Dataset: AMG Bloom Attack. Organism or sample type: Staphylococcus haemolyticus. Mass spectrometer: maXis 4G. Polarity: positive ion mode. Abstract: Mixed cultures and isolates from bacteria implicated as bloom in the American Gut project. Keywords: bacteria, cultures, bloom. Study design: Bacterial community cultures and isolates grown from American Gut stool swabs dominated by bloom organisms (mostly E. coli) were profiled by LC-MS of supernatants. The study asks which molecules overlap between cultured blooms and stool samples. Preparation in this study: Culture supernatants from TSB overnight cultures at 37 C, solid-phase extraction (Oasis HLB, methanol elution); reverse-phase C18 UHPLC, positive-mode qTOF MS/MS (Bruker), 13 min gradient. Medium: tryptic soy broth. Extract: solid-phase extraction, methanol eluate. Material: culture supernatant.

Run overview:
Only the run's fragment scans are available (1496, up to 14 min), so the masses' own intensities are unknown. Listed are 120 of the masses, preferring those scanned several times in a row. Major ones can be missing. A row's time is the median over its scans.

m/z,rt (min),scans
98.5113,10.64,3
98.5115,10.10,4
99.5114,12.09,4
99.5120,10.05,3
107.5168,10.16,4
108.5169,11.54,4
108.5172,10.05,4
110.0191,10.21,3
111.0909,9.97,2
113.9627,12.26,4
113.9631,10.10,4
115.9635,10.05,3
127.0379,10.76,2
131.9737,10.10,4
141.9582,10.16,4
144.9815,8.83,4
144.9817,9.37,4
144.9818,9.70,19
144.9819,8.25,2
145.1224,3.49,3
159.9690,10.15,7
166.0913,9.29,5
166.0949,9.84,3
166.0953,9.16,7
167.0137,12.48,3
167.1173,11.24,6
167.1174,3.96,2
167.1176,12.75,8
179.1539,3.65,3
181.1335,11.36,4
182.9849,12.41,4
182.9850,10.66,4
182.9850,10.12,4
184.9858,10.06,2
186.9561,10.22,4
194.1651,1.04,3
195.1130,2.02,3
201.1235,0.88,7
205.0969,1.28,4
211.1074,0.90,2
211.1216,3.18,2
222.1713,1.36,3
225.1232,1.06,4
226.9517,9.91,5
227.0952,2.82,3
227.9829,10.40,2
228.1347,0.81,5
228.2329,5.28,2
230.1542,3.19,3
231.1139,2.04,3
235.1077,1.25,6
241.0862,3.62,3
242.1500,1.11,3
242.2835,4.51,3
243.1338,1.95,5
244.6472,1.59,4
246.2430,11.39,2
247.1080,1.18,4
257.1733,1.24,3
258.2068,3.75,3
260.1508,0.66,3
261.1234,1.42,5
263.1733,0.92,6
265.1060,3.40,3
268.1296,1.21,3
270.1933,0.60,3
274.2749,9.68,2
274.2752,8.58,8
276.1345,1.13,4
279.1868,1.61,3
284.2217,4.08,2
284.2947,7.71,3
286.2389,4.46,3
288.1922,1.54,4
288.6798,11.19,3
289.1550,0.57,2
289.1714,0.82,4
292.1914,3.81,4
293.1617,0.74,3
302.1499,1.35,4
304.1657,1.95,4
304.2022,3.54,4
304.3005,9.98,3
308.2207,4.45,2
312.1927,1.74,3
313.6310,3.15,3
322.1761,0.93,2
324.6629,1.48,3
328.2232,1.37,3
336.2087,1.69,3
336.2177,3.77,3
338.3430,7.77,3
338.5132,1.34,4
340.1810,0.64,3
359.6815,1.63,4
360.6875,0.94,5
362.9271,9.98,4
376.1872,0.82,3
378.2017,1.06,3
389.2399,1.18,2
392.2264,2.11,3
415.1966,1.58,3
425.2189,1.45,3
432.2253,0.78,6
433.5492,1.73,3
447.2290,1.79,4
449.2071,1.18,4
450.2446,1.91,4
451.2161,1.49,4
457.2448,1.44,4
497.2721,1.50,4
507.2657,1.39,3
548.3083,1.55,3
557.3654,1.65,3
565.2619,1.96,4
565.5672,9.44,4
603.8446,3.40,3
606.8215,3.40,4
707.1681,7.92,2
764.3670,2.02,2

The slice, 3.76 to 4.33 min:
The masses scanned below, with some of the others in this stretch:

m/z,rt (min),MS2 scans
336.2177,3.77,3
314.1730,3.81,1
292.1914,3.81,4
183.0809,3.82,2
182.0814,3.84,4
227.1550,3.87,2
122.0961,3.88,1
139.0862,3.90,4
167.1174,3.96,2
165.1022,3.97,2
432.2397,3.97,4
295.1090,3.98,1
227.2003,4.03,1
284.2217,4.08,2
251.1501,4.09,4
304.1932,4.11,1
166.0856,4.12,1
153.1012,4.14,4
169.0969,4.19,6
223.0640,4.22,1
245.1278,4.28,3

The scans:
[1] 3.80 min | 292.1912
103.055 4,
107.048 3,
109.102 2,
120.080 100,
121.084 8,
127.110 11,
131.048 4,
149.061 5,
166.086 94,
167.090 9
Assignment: [M+H]+, C17H25NO3, CCCCCCCC(=O)NC(Cc1ccccc1)C(=O)O, Phe-C8:0 [level 2].
Peak formulas, by exact mass: 166.086 C9H12NO2+ (C8H14O lost); 149.061 C9H9O2+ (C8H17NO lost); 131.048 C9H7O+ (C8H19NO2 lost); 127.110 C8H15O+ (C9H11NO2 lost); 120.080 C8H10N+ phenylalanine immonium; 109.102 C8H13+ (C9H13NO3 lost); 107.048 C7H7O+ (C10H19NO2 lost); 103.055 C8H7+ (C9H19NO3 lost)

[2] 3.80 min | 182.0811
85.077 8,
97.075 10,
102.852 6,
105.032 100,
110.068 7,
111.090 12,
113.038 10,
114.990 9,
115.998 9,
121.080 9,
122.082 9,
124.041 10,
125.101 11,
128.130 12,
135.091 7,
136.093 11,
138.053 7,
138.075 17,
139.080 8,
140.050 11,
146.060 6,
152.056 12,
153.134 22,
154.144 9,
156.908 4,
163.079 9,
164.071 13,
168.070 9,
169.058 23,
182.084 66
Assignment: Mass differences fit H2O to 164.071. Ranked ion formulas (unconfirmed): C9H12NO3+ 0.30. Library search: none.

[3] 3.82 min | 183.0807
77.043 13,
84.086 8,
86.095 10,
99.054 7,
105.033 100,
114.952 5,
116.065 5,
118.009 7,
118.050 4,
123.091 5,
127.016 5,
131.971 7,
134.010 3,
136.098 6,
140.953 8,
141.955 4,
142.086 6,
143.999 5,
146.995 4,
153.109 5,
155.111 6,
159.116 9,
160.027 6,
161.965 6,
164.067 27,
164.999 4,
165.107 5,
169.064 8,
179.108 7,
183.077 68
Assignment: Mass differences fit C6H6 to 105.033. Small ions: 86.095 C5H12N+. Ranked ion formulas (unconfirmed): C13H11O+ 0.11. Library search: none.

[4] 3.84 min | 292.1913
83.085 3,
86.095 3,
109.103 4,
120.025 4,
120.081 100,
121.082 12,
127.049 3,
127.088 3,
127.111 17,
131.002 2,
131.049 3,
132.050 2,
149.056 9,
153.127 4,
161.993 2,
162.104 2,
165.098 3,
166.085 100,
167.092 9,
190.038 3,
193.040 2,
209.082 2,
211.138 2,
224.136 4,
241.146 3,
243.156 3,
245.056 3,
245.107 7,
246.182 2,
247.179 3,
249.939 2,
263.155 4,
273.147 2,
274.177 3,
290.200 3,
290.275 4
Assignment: [M+H]+ of C17H25NO3; best candidate, uncertain: Phe-C8:0, CCCCCCCC(=O)NC(Cc1ccccc1)C(=O)O. Class: Carboxylic acids and derivatives.
Possible structures for C17H25NO3 [M+H]+ (probability): Phe-C8:0, CCCCCCCC(=O)NC(Cc1ccccc1)C(=O)O 0.59; something else 0.41
Peak formulas, by exact mass: 166.085 C9H12NO2+ (C8H14O lost); 127.111 C8H15O+ (C9H11NO2 lost); 120.081 C8H10N+ (C9H16O3 lost)

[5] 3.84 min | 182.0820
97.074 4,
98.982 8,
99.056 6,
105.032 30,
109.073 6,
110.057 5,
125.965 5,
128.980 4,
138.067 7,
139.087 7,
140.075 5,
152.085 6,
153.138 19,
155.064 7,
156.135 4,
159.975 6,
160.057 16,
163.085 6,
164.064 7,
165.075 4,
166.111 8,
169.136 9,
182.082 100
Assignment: Ion formula C9H12NO3+; adduct and structure open. This scan alone may not settle the call.

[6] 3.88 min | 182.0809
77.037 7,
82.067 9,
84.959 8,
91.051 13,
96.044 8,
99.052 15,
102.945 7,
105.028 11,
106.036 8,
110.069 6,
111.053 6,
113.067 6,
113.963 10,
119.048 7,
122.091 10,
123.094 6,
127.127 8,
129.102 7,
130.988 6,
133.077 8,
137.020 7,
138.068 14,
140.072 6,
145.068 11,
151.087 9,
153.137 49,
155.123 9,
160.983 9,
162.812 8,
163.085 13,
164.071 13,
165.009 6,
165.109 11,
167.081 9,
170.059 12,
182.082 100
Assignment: Tentative composition C9H12NO3+.

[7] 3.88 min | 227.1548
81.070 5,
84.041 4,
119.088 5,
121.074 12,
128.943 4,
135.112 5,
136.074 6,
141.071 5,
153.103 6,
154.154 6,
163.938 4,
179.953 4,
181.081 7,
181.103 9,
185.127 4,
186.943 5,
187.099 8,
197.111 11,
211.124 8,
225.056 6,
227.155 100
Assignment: Tentative composition C15H19N2+. This scan alone may not settle the call.

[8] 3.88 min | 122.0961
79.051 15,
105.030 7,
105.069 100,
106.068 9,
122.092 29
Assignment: Ion formula C8H12N+; adduct and structure open.
Peak formulas, by exact mass: 105.069 C8H9+ (NH3 lost)

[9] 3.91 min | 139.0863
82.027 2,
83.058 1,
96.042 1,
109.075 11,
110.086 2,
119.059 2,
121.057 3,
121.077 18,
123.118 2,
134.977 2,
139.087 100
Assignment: Tentative composition C7H11N2O+.
Peak formulas, by exact mass: 139.087 precursor; 121.077 C7H9N2+ (H2O lost); 109.075 C6H9N2+ (CH2O lost); 82.027 C4H4NO+ (C3H7N lost)

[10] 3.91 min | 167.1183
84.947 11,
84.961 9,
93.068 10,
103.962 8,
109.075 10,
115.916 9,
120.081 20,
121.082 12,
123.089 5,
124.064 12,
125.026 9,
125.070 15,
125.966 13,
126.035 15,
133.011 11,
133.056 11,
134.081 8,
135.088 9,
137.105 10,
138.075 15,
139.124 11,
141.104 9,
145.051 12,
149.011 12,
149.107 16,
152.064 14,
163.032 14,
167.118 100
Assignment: C9H15N2O+; most likely C9H14N2O as [M+H]+. No structure assigned.

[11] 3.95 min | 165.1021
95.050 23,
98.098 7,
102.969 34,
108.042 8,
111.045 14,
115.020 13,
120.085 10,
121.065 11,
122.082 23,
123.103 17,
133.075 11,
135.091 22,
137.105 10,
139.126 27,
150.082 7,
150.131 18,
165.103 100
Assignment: Tentative composition C9H13N2O+. This scan alone may not settle the call.

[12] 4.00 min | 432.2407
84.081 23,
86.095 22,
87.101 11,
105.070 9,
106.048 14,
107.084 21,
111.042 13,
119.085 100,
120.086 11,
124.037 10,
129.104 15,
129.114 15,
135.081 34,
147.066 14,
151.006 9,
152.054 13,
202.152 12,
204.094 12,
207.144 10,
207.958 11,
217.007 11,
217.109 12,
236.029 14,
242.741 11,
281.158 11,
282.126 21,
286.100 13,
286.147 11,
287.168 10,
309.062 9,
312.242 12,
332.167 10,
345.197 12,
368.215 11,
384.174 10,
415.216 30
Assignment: Ion formula C24H34NO6+; adduct and structure open. This scan alone may not settle the call.
Peak formulas, by exact mass: 332.167 C22H22NO2+; 152.054 C4H10NO5+; 147.066 C6H11O4+; 135.081 C9H11O+; 124.037 C6H6NO2+; 119.085 C9H11+; 107.084 C8H11+; 106.048 C3H8NO3+; 105.070 C8H9+; 86.095 C5H12N+; 84.081 C5H10N+

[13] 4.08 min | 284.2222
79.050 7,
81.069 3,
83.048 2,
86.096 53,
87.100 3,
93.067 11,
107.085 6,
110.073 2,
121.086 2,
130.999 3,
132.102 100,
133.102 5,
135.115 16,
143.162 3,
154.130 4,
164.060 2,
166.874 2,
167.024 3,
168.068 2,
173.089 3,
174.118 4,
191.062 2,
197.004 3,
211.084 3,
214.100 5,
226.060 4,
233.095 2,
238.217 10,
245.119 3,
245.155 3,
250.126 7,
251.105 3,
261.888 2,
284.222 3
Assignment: Ion formula C16H30NO3+; adduct and structure open. Class: Carboxylic acids and derivatives.
Peak formulas, by exact mass: 284.222 precursor; 238.217 C15H28NO+ (CH2O2 lost); 135.115 C10H15+ (C6H15NO3 lost); 133.102 C10H13+; 132.102 C6H14NO2+ (C10H16O lost); 107.085 C8H11+ (C8H19NO3 lost); 86.096 C5H12N+ (C11H18O3 lost)

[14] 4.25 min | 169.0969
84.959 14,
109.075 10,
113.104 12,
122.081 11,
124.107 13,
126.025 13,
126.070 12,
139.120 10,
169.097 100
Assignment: Tentative composition C8H13N2O2+. This scan alone may not settle the call.

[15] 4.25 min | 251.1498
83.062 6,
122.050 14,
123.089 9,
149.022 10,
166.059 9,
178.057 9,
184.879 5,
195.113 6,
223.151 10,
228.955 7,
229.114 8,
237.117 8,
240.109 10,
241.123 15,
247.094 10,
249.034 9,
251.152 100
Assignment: Tentative composition C12H19N4O2+. This scan alone may not settle the call.

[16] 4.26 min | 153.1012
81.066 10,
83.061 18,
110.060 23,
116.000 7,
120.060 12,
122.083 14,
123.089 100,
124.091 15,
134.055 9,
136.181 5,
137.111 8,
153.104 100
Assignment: Ion formula C8H13N2O+; adduct and structure open. This scan alone may not settle the call.

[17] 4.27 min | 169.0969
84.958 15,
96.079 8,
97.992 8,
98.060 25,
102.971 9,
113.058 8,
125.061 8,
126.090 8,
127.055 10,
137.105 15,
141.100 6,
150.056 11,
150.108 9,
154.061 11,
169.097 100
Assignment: Tentative composition C8H13N2O2+.

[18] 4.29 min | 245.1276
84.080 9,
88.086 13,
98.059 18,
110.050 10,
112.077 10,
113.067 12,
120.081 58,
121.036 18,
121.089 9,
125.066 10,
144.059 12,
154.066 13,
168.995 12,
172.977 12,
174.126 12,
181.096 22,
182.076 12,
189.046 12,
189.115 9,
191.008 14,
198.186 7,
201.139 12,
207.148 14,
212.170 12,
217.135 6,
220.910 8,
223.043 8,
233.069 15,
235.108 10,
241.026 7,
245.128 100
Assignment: Ion formula C14H17N2O2+; adduct and structure open. This scan alone may not settle the call.

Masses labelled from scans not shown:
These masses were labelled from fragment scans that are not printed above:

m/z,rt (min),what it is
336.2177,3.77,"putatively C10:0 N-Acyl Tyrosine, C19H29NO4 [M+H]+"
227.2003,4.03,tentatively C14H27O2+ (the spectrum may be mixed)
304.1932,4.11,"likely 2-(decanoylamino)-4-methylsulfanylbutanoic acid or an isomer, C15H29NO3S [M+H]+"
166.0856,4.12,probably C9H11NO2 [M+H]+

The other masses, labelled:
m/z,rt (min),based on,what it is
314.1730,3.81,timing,probably [M+Na]+ of the molecule that gives 292.1914 (putatively Phe-C8:0)
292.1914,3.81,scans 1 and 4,"putatively Phe-C8:0, C17H25NO3 [M+H]+"
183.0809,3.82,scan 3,unlabelled
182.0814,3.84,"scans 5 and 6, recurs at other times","probably C9H12NO3+ (perhaps background, or a peak's tail)"
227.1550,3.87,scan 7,tentatively C15H19N2+
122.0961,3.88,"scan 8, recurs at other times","C8H12N+ (perhaps background, or a peak's tail)"
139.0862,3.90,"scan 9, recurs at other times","tentatively C7H11N2O+ (perhaps background, or a peak's tail)"
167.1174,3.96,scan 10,probably C9H14N2O [M+H]+
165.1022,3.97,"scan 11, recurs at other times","tentatively C9H13N2O+ (perhaps background, or a peak's tail)"
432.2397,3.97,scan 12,probably C24H34NO6+
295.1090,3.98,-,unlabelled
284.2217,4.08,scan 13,C16H30NO3+
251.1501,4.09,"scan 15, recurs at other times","tentatively C12H19N4O2+ (perhaps background, or a peak's tail)"
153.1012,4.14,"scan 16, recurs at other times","probably C8H13N2O+ (perhaps background, or a peak's tail)"
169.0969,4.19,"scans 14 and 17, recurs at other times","tentatively C8H13N2O2+ (perhaps background, or a peak's tail)"
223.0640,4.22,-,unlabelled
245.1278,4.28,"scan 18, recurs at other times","probably C14H17N2O2+ (perhaps background, or a peak's tail)"

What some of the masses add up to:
- At 3.81 min, 2 masses probably come from one molecule, putatively Phe-C8:0 (C17H25NO3): 292.1914 [M+H]+ and 314.1730 [M+Na]+.